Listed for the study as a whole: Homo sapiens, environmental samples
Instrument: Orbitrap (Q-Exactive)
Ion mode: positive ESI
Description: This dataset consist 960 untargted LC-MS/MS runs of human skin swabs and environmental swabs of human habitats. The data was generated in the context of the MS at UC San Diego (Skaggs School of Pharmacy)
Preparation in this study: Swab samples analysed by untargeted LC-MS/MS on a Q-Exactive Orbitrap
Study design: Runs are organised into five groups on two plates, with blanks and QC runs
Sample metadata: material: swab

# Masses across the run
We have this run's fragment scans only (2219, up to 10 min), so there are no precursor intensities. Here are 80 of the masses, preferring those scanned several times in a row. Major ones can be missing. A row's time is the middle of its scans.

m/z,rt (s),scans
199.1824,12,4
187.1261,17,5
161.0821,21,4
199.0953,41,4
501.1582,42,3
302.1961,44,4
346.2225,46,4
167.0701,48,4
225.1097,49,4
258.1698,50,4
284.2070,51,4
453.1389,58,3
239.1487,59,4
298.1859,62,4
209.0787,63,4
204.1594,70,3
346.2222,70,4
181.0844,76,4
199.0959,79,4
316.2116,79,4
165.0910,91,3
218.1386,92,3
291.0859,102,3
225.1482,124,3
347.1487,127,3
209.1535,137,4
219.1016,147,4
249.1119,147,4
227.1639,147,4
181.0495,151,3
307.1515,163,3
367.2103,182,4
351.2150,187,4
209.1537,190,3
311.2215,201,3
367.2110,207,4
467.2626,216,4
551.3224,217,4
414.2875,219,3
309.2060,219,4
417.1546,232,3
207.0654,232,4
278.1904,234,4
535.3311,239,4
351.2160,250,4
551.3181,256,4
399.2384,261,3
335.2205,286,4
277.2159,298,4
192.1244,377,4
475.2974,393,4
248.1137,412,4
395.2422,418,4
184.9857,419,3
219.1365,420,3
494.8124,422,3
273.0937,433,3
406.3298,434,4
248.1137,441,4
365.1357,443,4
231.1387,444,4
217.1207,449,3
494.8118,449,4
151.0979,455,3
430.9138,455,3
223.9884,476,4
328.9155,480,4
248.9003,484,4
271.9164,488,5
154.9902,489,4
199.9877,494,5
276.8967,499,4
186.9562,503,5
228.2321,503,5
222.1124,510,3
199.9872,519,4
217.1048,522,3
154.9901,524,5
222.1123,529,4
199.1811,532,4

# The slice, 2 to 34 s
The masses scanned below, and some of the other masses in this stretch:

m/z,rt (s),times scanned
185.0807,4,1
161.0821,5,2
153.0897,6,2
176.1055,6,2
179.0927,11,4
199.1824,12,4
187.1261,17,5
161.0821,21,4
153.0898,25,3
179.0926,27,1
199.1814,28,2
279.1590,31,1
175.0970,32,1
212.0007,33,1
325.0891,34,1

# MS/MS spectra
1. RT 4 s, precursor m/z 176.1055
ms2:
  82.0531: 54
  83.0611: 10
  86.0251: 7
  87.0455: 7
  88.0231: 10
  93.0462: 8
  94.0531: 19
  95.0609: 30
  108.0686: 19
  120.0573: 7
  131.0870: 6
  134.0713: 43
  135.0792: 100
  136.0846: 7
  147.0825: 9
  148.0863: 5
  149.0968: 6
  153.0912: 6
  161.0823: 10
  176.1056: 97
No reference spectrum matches. Formula: undetermined. Small ions: 161.0823 C8H9N4+, 134.0713 C7H8N3+, 83.0611 C4H7N2+.

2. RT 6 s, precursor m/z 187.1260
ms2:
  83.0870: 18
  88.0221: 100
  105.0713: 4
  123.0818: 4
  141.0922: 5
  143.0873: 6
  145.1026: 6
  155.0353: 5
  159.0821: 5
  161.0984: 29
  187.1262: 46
Likely formula C9H18N2S ([M+H]+, ion C9H19N2S+). A better scan would help confirm this.
Peak assignments:
88.0221 C3H6NS+ (loss of C6H13N)
187.1262 C9H19N2S+ precursor
Ranked candidates for C9H18N2S [M+H]+:
3-cyclohexyl-1,1-dimethylthiourea, CN(C)C(=S)NC1CCCCC1, p=0.21
N,4-diethyl-4-methyl-1,3-thiazinan-2-imine, CCN=C1NC(C)(CC)CCS1, p=0.04
none of these, p=0.75

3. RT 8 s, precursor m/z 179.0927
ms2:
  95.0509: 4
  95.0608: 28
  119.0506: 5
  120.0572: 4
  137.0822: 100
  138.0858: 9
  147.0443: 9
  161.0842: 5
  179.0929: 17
Best ion formula, uncertain: C8H11N4O+.
Peak assignments:
95.0608 C5H7N2+ (loss of C3H4N2O)
137.0822 C6H9N4+ (loss of C2H2O)
179.0929 C8H11N4O+ precursor

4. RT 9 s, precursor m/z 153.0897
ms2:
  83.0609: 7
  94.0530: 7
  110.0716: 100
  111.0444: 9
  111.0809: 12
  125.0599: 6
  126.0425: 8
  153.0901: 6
Likely formula C9H12O2 ([M+H]+, ion C9H13O2+).

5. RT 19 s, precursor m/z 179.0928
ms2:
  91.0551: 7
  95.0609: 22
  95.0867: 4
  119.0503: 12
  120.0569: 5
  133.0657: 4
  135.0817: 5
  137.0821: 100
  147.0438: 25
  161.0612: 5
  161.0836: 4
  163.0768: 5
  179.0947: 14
Best ion formula, uncertain: C8H11N4O+. A better scan would help confirm this.
Peak assignments:
95.0609 C5H7N2+ (loss of C3H4N2O)
137.0821 C6H9N4+ (loss of C2H2O)
147.0438 C7H5N3O+•
179.0947 C8H11N4O+ precursor

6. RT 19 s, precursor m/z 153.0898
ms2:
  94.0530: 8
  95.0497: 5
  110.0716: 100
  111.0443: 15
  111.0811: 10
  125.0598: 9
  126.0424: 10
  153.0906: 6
Likely formula C9H12O2 ([M+H]+, ion C9H13O2+).

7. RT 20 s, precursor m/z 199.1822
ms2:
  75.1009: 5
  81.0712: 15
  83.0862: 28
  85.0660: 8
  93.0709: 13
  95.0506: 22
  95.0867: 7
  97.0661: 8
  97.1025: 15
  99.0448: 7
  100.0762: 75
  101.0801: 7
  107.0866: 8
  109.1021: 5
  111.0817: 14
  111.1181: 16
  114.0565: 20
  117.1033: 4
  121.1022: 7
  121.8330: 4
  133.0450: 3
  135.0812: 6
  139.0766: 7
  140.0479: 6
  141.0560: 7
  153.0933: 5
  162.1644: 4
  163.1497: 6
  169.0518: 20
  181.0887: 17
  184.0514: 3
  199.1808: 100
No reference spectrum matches. Formula: undetermined. Small ions: 100.0762 C5H10NO+, 83.0862 C6H11+.

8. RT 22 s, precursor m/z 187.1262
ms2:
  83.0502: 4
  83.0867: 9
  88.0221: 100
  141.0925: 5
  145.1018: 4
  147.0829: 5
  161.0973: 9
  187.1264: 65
Likely formula C9H18N2S ([M+H]+, ion C9H19N2S+). A better scan would help confirm this.
Peak assignments:
88.0221 C3H6NS+ (loss of C6H13N)
187.1264 C9H19N2S+ precursor
Ranked candidates for C9H18N2S [M+H]+:
3-cyclohexyl-1,1-dimethylthiourea, CN(C)C(=S)NC1CCCCC1, p=0.04
N,4-diethyl-4-methyl-1,3-thiazinan-2-imine, CCN=C1NC(C)(CC)CCS1, p=0.03
CSCC(N)=NC1CCCCC1 (in silico), p=0.03
none of these, p=0.90

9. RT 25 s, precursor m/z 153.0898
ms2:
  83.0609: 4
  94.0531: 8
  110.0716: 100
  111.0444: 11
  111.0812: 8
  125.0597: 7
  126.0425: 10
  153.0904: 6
Likely formula C9H12O2 ([M+H]+, ion C9H13O2+).

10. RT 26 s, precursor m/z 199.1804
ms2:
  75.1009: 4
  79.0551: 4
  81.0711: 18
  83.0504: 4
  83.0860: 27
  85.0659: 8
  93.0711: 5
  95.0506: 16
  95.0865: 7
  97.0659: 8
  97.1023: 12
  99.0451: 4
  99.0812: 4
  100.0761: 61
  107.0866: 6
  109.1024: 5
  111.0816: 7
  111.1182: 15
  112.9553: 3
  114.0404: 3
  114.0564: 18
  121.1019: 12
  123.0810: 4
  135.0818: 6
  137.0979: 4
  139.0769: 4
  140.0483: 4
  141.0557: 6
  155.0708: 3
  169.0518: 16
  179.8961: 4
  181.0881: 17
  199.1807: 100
Best ion formula, uncertain: C11H23N2O+. This ion alone may not settle the call.
Peak assignments:
79.0551 C6H7+
83.0860 C6H11+
85.0659 C5H9O+
95.0865 C7H11+
97.0659 C6H9O+
97.1023 C7H13+
99.0812 C6H11O+
100.0761 C5H10NO+ (loss of C6H13N)
107.0866 C8H11+
109.1024 C8H13+ (loss of C3H10N2O)
111.0816 C7H11O+ (loss of C4H12N2)
121.1019 C9H13+
199.1807 C11H23N2O+ precursor

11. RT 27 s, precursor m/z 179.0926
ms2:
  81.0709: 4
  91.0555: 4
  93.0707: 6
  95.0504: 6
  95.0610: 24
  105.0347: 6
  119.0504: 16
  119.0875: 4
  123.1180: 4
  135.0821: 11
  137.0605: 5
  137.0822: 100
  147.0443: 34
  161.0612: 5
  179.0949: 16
Best ion formula, uncertain: C8H11N4O+. A better scan would help confirm this.
Peak assignments:
81.0709 C6H9+ (loss of C2H2N4O)
95.0610 C5H7N2+ (loss of C3H4N2O)
137.0822 C6H9N4+ (loss of C2H2O)
179.0949 C8H11N4O+ precursor

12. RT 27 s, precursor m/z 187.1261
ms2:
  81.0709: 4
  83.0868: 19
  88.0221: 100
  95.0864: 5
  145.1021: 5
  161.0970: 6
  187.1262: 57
[M+H]+ of C9H18N2S; best candidate, uncertain: 3-cyclohexyl-1,1-dimethylthiourea, CN(C)C(=S)NC1CCCCC1.
Peak assignments:
81.0709 C6H9+
88.0221 C3H6NS+ (loss of C6H13N)
95.0864 C7H11+ (loss of C2H8N2S)
187.1262 C9H19N2S+ precursor
Ranked candidates for C9H18N2S [M+H]+:
3-cyclohexyl-1,1-dimethylthiourea, CN(C)C(=S)NC1CCCCC1, p=0.65
none of these, p=0.35

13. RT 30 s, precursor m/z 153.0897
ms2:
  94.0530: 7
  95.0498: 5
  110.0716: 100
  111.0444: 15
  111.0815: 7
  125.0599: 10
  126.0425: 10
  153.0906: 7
Likely formula C9H12O2 ([M+H]+, ion C9H13O2+).

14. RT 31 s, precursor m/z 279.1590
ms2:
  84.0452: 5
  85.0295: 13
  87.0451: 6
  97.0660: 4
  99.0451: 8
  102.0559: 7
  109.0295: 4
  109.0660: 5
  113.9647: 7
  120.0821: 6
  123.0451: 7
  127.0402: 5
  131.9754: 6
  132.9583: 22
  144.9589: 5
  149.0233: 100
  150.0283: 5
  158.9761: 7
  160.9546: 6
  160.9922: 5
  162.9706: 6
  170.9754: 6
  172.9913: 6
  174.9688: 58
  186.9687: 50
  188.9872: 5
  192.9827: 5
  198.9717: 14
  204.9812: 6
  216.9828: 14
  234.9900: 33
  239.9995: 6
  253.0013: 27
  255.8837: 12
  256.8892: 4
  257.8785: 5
Likely formula C16H22O4 ([M+H]+, ion C16H23O4+). Much of the strong signal is not assigned to this ion.

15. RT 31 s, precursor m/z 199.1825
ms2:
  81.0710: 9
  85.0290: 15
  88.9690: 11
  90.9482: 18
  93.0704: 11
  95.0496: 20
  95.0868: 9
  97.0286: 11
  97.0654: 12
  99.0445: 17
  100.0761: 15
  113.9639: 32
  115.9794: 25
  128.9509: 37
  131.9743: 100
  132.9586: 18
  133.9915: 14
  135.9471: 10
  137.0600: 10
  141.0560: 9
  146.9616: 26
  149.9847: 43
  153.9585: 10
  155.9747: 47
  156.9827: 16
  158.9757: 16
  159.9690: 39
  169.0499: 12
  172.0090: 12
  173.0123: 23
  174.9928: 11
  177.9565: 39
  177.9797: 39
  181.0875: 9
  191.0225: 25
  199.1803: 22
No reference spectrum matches. Formula: undetermined. Small ions: 100.0761 C5H10NO+, 97.0654 C6H9O+.

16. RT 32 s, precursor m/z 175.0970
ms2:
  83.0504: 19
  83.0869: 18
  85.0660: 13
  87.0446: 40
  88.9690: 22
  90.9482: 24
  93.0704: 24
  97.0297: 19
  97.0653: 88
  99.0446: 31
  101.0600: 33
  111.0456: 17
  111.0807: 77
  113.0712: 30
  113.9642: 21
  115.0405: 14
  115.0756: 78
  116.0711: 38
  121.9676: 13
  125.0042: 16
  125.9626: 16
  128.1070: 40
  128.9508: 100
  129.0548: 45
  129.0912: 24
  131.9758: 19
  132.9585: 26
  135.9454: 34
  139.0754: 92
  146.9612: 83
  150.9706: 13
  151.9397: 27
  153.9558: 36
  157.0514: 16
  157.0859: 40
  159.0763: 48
Likely formula C8H14O4 ([M+H]+, ion C8H15O4+). Much of the strong signal is not assigned to this ion.

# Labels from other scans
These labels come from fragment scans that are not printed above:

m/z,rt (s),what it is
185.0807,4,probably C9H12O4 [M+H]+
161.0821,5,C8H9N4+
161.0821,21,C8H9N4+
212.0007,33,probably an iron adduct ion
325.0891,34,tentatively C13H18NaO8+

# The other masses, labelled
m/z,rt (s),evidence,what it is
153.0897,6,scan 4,probably C9H12O2 [M+H]+
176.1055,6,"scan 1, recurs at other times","no label (perhaps background, or a peak's tail)"
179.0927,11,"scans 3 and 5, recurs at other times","tentatively C8H11N4O+ (perhaps background, or a peak's tail)"
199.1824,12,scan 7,no label
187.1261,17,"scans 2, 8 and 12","tentatively 3-cyclohexyl-1,1-dimethylthiourea, C9H18N2S [M+H]+"
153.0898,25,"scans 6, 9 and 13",probably C9H12O2 [M+H]+
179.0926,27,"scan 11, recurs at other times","tentatively C8H11N4O+ (perhaps background, or a peak's tail)"
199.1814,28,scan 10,tentatively C11H23N2O+
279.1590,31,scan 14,probably C16H22O4 [M+H]+ (the spectrum may be mixed)
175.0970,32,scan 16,probably C8H14O4 [M+H]+ (the spectrum may be mixed)